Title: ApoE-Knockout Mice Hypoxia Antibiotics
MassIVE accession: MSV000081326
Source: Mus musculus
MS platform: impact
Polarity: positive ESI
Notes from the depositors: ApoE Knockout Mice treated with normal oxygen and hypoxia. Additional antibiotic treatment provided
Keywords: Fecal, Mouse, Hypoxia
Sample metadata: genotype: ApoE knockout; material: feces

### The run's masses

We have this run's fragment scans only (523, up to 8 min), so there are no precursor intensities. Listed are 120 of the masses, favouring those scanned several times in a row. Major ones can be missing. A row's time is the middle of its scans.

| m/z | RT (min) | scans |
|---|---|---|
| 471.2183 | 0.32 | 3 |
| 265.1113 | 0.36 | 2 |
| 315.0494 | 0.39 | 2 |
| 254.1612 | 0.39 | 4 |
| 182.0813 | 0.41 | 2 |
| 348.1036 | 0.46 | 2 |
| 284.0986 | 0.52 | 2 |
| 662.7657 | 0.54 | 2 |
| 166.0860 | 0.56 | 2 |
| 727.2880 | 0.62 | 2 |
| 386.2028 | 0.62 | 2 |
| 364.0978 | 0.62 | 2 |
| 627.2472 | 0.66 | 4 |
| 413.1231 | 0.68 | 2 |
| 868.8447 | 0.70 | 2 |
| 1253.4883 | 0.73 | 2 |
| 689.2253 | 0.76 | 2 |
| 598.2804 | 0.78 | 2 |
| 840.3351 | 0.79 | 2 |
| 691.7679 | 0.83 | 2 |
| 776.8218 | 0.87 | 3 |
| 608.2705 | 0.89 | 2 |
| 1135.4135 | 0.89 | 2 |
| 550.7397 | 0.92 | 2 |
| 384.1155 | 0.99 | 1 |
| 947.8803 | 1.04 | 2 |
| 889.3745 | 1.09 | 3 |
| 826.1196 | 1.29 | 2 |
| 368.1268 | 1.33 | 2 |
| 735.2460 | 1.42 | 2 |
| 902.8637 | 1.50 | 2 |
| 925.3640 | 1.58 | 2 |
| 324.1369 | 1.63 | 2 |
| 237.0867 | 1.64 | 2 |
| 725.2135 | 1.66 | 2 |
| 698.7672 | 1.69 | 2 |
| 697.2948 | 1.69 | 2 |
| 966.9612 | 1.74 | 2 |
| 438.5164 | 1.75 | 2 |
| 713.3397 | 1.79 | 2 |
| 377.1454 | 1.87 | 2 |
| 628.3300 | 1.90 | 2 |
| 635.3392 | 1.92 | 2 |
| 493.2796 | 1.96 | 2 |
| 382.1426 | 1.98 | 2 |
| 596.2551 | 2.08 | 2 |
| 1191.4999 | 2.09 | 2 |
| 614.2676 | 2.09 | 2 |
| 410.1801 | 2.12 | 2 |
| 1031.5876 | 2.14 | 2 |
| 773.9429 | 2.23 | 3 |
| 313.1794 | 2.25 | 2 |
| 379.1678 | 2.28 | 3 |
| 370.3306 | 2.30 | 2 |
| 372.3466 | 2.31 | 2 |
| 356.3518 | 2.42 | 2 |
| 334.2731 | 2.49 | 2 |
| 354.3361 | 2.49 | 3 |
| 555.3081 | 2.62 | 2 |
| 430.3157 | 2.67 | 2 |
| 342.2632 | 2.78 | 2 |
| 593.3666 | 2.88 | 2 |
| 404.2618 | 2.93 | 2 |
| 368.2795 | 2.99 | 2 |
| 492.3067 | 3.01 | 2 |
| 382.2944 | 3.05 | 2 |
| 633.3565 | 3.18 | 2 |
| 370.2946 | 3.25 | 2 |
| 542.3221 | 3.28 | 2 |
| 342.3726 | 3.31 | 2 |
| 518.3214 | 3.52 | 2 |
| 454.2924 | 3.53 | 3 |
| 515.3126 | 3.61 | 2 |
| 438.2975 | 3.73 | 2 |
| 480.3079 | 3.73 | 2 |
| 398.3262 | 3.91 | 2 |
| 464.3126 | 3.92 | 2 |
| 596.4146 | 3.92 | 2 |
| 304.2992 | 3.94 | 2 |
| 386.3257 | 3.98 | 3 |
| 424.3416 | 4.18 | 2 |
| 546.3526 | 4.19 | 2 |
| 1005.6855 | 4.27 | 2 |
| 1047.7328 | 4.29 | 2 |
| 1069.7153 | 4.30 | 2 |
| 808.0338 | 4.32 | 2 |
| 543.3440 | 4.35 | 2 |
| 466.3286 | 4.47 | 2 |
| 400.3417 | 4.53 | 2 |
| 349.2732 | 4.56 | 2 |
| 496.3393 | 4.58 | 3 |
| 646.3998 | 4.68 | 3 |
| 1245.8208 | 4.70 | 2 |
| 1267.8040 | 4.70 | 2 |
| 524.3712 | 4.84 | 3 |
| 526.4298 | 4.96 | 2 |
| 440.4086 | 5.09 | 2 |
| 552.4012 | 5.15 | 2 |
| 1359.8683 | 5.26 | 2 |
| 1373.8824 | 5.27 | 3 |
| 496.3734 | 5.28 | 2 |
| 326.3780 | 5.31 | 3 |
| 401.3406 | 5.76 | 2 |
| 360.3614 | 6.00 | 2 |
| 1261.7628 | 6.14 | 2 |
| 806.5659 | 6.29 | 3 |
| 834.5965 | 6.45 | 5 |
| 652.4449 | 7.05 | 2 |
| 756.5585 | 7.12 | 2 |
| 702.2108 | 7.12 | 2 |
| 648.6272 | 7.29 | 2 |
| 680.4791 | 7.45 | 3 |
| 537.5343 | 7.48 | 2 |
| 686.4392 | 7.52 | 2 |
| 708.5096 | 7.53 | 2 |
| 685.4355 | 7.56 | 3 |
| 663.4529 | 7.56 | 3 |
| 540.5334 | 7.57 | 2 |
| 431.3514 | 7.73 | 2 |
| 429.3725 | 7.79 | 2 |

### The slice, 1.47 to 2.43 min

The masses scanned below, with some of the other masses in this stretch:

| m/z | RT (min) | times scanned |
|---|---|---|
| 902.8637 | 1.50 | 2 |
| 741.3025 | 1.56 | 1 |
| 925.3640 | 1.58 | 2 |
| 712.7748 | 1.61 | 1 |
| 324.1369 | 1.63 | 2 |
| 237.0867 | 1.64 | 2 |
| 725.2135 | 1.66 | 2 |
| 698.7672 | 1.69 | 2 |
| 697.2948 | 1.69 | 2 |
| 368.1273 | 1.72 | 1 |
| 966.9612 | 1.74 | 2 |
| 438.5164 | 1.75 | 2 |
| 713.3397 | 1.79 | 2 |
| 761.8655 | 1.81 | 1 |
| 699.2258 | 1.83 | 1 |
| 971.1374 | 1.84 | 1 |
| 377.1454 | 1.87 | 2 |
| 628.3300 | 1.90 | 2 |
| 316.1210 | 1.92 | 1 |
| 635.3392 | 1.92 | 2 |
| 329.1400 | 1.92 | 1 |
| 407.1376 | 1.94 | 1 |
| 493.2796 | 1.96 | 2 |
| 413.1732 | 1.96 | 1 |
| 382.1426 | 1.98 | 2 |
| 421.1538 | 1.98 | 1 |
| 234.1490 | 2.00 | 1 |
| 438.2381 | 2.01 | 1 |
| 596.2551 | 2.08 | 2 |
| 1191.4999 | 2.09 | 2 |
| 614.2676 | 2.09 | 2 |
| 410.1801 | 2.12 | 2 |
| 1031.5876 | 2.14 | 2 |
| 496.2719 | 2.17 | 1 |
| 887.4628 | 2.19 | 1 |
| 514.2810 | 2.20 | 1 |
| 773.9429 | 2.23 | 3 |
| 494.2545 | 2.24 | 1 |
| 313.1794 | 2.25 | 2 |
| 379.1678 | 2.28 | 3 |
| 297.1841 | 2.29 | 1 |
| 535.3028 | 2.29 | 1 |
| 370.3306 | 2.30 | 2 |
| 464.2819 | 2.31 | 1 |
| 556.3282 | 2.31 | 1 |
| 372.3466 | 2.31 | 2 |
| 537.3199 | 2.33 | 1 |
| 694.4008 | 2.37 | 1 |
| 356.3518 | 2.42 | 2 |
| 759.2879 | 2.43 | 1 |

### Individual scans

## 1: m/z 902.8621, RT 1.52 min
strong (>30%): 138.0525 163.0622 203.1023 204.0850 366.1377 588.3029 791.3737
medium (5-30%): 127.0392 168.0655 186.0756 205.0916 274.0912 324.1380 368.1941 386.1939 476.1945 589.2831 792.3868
Fragments with one fitting formula: 168.0655 C8H10NO3+, 127.0392 C6H7O3+.

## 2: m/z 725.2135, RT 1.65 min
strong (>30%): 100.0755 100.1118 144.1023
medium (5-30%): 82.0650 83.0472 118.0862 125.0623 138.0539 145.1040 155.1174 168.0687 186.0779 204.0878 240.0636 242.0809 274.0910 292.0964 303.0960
Fragments with one fitting formula: 155.1174 C8H15N2O+, 118.0862 C5H12NO2+, 100.1118 C6H14N+, 100.0755 C5H10NO+, 82.0650 C5H8N+.

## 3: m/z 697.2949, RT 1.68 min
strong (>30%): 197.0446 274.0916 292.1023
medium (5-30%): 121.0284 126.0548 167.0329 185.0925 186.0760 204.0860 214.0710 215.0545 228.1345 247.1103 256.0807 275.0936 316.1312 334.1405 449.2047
Fragments with one fitting formula: 126.0548 C6H8NO2+.

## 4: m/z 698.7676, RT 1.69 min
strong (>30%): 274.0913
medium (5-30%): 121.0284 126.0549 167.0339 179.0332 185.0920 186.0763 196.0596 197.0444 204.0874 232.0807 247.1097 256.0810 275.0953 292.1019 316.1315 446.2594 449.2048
Fragments with one fitting formula: 126.0549 C6H8NO2+.

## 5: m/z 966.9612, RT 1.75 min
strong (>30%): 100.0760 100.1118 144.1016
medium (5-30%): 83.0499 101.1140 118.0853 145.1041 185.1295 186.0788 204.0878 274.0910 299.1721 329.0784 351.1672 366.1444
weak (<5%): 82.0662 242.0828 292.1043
Fragments with one fitting formula: 144.1016 C7H14NO2+, 100.1118 C6H14N+, 100.0760 C5H10NO+.

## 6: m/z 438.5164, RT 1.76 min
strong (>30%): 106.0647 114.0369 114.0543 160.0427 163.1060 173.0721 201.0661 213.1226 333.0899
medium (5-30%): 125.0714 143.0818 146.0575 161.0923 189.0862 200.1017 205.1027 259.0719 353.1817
Fragments with one fitting formula: 161.0923 C6H13N2O3+, 143.0818 C6H11N2O2+, 114.0543 C5H8NO2+, 106.0647 C7H8N+.

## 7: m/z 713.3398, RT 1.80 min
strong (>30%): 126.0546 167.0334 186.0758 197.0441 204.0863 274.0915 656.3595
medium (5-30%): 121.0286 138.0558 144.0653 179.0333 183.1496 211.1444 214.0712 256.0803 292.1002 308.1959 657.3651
Fragments with one fitting formula: 144.0653 C6H10NO3+, 126.0546 C6H8NO2+.

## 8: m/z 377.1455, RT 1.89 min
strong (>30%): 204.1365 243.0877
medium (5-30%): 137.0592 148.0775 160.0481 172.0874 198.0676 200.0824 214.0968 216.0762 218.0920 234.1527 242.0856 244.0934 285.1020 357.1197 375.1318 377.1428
Tentatively Riboflavin, Cc1cc2nc3c(=O)[nH]c(=O)nc-3n(CC(O)C(O)C(O)CO)c2cc1C (C17H20N4O6, [M+H]+). (p = 0.67). Class: Pteridines and derivatives.
Possible structures for C17H20N4O6 [M+H]+ (probability): 67% Riboflavin, Cc1cc2nc3c(=O)[nH]c(=O)nc-3n(CC(O)C(O)C(O)CO)c2cc1C; 8% Cc1cc2nc3[nH]c(=O)n(CC(O)C(O)C(O)CO)c(=O)c3nc2cc1C; 6% Cc1cc2nc(-c3nnco3)c(=O)n(CC(O)C(O)C(O)CO)c2cc1C; 3% Cc1cc2nc3c(=O)[nH]c(=O)[nH]c3nc2cc1CCC(O)C(O)C(O)CO; 16% none of these
Assigned peaks: m/z 137.0592 C8H9O2+; m/z 172.0874 C10H10N3+; m/z 200.0824 C11H10N3O+; m/z 204.1365 C11H16N4+•; m/z 214.0968 C12H12N3O+; m/z 216.0762 C11H10N3O2+; m/z 218.0920 C11H12N3O2+; m/z 243.0877 C12H11N4O2+; m/z 377.1428 C17H21N4O6+ precursor

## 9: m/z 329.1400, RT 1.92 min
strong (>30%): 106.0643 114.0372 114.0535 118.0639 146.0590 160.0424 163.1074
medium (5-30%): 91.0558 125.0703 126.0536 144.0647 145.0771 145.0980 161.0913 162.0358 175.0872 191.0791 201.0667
Fragments with one fitting formula: 125.0703 C6H9N2O+.

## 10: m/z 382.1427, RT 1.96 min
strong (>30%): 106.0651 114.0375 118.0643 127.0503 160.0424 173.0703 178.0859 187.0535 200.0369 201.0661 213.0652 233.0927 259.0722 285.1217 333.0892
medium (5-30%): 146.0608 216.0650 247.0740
Likely formula C17H23N3O5S ([M+H]+, ion C17H24N3O5S+). (p = 0.80). Class: Carboxylic acids and derivatives. A better scan would help confirm this.
Assigned peaks: m/z 106.0651 C7H8N+; m/z 114.0375 C5H8NS+; m/z 118.0643 C8H8N+; m/z 127.0503 C5H7N2O2+; m/z 146.0608 C9H8NO+; m/z 160.0424 C6H10NO2S+; m/z 173.0703 C10H9N2O+; m/z 178.0859 C10H12NO2+; m/z 200.0369 C8H10NO3S+; m/z 201.0661 C11H9N2O2+; m/z 213.0652 C12H9N2O2+; m/z 233.0927 C12H13N2O3+; m/z 247.0740 C9H15N2O4S+; m/z 333.0892 C16H17N2O4S+

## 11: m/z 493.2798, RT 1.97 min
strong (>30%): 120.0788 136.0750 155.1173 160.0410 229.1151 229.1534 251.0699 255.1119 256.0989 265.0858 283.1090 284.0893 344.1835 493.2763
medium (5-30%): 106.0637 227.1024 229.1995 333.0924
Fragments with one fitting formula: 155.1173 C8H15N2O+, 136.0750 C8H10NO+. Possible markers: 136.0750 (tyrosine immonium).

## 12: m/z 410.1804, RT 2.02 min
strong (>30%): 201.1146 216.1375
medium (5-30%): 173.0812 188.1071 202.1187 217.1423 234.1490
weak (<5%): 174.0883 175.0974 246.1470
Ion formula probably C20H28NO8+. A better scan would help confirm this. (p = 0.71).
Assigned peaks: m/z 173.0812 C8H13O4+; m/z 188.1071 C12H14NO+; m/z 201.1146 C13H15NO+•; m/z 216.1375 C14H18NO+; m/z 234.1490 C14H20NO2+

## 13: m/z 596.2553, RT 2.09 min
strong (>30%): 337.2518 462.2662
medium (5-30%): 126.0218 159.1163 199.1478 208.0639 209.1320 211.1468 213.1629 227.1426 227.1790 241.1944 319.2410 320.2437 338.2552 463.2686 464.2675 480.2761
Composition C26H46NO10S2+; not identified further. (p = 0.97). Class: Steroids and steroid derivatives.
Assigned peaks: m/z 126.0218 C2H8NO3S+; m/z 159.1163 C12H15+; m/z 199.1478 C15H19+; m/z 208.0639 C7H14NO4S+; m/z 209.1320 C16H17+; m/z 213.1629 C16H21+; m/z 227.1426 C16H19O+; m/z 227.1790 C17H23+; m/z 241.1944 C18H25+; m/z 319.2410 C24H31+; m/z 337.2518 C24H33O+; m/z 464.2675 C22H42NO7S+

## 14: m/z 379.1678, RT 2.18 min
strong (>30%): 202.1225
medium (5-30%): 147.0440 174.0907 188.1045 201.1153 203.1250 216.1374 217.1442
Likely formula C19H26N2O4S ([M+H]+, ion C19H27N2O4S+). A better scan would help confirm this. (p = 0.72).
Assigned peaks: m/z 147.0440 C9H7O2+; m/z 174.0907 C11H12NO+; m/z 201.1153 C13H15NO+•; m/z 202.1225 C13H16NO+; m/z 216.1374 C14H18NO+

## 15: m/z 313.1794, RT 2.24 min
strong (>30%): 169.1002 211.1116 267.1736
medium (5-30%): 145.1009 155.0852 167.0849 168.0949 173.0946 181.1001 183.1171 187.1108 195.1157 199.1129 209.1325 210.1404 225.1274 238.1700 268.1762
Likely formula C20H24O3 ([M+H]+, ion C20H25O3+). (p = 0.87).
Possible structures for C20H24O3 [M+H]+ (probability): 26% CCc1c(C)ccc2c1C(=O)CC1C3(C)CCCC21COC3=O; 8% C=C(C)c1ccc2c(c1)C(=O)CC1C(C)(C(=O)O)CCCC21C (in silico); 4% CCc1c(C)ccc2c1C(=O)CC1C3(C)CCCC21OCC3=O; 62% none of these
Assigned peaks: m/z 145.1009 C11H13+; m/z 155.0852 C12H11+; m/z 167.0849 C13H11+; m/z 169.1002 C13H13+; m/z 181.1001 C14H13+; m/z 183.1171 C14H15+; m/z 187.1108 C13H15O+; m/z 195.1157 C15H15+; m/z 209.1325 C16H17+; m/z 210.1404 C16H18+•; m/z 211.1116 C15H15O+; m/z 225.1274 C16H17O+ (C4H8O2 lost); m/z 267.1736 C19H23O+ (CH2O2 lost)

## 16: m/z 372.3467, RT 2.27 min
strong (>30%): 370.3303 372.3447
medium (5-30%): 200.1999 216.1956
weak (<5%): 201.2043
Likely formula C22H46NO3 ([M]+, ion C22H46NO3+).

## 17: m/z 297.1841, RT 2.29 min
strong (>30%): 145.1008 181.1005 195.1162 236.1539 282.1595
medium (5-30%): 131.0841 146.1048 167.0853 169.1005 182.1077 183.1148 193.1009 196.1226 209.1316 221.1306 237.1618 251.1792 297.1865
Composition C20H25O2+; not identified further. A better scan would help confirm this. (p = 0.98).
Possible structures for C20H24O2 [M+H]+ (probability): 35% CC(C)c1ccc2c(c1)CCC1C3=C(CCC21C)C(=O)OC3; 65% none of these
Assigned peaks: m/z 145.1008 C11H13+; m/z 167.0853 C13H11+; m/z 169.1005 C13H13+; m/z 181.1005 C14H13+; m/z 193.1009 C15H13+; m/z 195.1162 C15H15+; m/z 209.1316 C16H17+ (C4H8O2 lost); m/z 251.1792 C19H23+ (CH2O2 lost); m/z 297.1865 C20H25O2+ precursor

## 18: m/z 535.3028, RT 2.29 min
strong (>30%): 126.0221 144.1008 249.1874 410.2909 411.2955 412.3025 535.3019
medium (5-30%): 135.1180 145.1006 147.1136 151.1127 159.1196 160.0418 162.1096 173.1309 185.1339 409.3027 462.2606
Likely formula C25H46N2O8S ([M+H]+, ion C25H47N2O8S+). A better scan would help confirm this. (p = 0.74).
Possible structures for C25H46N2O8S [M+H]+ (probability): 16% C[N+](C)(C)CC(CC(=O)[O-])OC(=O)CCCCCCCC=CCCCCCC(=O)NCCS(=O)(=O)O (in silico); 84% none of these
Assigned peaks: m/z 126.0221 C2H8NO3S+; m/z 144.1008 C7H14NO2+; m/z 145.1006 C11H13+; m/z 147.1136 C6H15N2O2+; m/z 159.1196 C9H19S+; m/z 160.0418 C6H10NO2S+; m/z 249.1874 C13H29O2S+; m/z 410.2909 C23H40NO5+; m/z 535.3019 C25H47N2O8S+ precursor

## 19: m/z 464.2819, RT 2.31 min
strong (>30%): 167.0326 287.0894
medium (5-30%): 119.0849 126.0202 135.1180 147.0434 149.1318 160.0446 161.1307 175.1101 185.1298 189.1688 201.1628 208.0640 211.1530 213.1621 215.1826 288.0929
Ion formula probably C26H42NO4S+.

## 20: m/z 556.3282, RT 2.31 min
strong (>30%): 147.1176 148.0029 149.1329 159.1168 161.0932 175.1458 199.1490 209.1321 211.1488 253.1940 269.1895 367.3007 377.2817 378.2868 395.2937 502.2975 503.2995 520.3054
Likely formula C29H49NO7S ([M+H]+, ion C29H50NO7S+). (p = 0.81). Class: Steroids and steroid derivatives.
Possible structures for C29H49NO7S [M+H]+ (probability): 7% CC(=CCCC(C)C1CCC2C3C(O)C(O)C4CC(O)CCC4(C)C3CCC12C)C(=O)NCCS(=O)(=O)O (in silico); 3% CC(CCCC(C)C1CCC2C3C(=O)CC4CC(O)CCC4(C)C3CC(O)C12C)C(=O)NCCS(=O)(=O)O (in silico); 90% none of these
Assigned peaks: m/z 147.1176 C11H15+; m/z 149.1329 C11H17+; m/z 159.1168 C12H15+; m/z 209.1321 C16H17+; m/z 211.1488 C16H19+; m/z 253.1940 C19H25+; m/z 269.1895 C19H25O+; m/z 395.2937 C27H39O2+; m/z 502.2975 C29H44NO4S+ (3 H2O lost)

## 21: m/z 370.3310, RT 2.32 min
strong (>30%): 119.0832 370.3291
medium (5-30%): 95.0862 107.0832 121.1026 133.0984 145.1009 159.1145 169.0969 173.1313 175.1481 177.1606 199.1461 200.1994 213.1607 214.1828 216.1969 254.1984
Ion formula probably C22H44NO3+. Some main peaks are unassigned, so the spectrum may be mixed.

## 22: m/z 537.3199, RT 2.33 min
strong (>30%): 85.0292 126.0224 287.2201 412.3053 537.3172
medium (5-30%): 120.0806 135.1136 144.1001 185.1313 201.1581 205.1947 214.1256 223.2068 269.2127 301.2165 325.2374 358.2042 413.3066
Likely formula C25H48N2O8S ([M+H]+, ion C25H49N2O8S+). (p = 0.90). Class: Fatty Acyls.
Possible structures for C25H48N2O8S [M+H]+ (probability): 22% C[N+](C)(C)CC(CC(=O)[O-])OC(=O)CCCCCCCCCCCCCCC(=O)NCCS(=O)(=O)O (in silico); 78% none of these
Assigned peaks: m/z 85.0292 C4H5O2+; m/z 120.0806 C8H10N+; m/z 126.0224 C2H8NO3S+; m/z 135.1136 C5H15N2O2+; m/z 185.1313 C14H17+; m/z 205.1947 C15H25+; m/z 214.1256 C11H20NOS+; m/z 269.2127 C19H27N+•; m/z 325.2374 C19H33O4+; m/z 358.2042 C18H32NO4S+; m/z 412.3053 C23H42NO5+; m/z 537.3172 C25H49N2O8S+ precursor

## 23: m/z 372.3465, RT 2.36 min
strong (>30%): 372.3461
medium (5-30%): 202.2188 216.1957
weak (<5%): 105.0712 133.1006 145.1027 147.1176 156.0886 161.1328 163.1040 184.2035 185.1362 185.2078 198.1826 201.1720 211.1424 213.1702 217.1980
Ion formula probably C22H46NO3+.

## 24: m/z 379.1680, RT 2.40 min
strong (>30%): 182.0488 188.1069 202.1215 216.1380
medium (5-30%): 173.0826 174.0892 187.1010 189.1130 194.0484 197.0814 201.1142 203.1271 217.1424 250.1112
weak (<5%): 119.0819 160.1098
Likely formula C19H26N2O4S ([M+H]+, ion C19H27N2O4S+). A better scan would help confirm this. (p = 0.73).
Assigned peaks: m/z 119.0819 C4H11N2O2+; m/z 173.0826 C11H11NO+•; m/z 182.0488 C5H12NO4S+; m/z 188.1069 C12H14NO+; m/z 194.0484 C6H12NO4S+; m/z 197.0814 C10H13O4+; m/z 201.1142 C13H15NO+•; m/z 202.1215 C13H16NO+; m/z 216.1380 C14H18NO+; m/z 250.1112 C10H20NO4S+

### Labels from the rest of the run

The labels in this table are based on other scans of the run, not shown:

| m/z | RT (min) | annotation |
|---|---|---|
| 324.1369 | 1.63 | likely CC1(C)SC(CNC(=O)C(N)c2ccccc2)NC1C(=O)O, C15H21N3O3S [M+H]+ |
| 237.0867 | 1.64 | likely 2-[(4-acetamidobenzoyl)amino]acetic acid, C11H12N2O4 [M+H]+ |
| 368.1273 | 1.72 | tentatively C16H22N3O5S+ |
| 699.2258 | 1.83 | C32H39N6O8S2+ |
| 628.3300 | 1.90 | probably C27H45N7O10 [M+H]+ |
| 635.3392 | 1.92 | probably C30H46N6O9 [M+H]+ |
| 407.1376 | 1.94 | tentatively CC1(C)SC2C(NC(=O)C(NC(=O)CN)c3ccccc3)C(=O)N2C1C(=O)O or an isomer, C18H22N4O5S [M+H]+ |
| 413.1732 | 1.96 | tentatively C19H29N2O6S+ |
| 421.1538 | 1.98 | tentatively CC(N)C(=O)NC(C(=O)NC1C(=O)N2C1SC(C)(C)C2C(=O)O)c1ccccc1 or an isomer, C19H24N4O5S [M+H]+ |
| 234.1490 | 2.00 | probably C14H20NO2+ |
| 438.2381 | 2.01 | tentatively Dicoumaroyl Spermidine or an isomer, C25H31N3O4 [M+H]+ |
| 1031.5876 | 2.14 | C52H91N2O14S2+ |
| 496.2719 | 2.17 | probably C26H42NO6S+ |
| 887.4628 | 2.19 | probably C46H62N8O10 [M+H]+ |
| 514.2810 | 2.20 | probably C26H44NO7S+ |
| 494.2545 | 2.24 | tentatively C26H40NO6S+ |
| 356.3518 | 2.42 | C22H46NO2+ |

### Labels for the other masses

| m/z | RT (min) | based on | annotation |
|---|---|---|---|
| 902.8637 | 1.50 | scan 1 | unassigned |
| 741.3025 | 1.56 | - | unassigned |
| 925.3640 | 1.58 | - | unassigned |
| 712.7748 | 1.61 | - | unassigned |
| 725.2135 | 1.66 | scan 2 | unassigned |
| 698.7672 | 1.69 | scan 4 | unassigned |
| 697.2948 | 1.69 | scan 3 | unassigned |
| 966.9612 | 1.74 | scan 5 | unassigned |
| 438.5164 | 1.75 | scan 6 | unassigned |
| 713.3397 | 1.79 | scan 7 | unassigned |
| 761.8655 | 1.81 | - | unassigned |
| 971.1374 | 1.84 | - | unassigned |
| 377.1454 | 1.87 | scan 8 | tentatively Riboflavin, C17H20N4O6 [M+H]+ |
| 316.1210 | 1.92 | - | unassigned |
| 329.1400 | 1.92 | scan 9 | unassigned |
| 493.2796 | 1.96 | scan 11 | unassigned |
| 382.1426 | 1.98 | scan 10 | probably C17H23N3O5S [M+H]+ |
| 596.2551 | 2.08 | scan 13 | C26H46NO10S2+ |
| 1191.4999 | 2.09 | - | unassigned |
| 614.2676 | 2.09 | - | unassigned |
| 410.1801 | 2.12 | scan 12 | tentatively C20H28NO8+ |
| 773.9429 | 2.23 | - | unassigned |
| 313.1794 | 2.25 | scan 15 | probably C20H24O3 [M+H]+ |
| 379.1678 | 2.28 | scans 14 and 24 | probably C19H26N2O4S [M+H]+ |
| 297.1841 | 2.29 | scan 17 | probably C20H25O2+ |
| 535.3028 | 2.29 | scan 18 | probably C25H46N2O8S [M+H]+ |
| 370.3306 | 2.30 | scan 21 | tentatively C22H44NO3+ (the spectrum may be mixed) |
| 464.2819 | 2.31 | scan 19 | tentatively C26H42NO4S+ |
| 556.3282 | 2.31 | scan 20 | probably C29H49NO7S [M+H]+ |
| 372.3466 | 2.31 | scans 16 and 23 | probably C22H46NO3 [M]+ |
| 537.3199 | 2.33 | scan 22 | probably C25H48N2O8S [M+H]+ |
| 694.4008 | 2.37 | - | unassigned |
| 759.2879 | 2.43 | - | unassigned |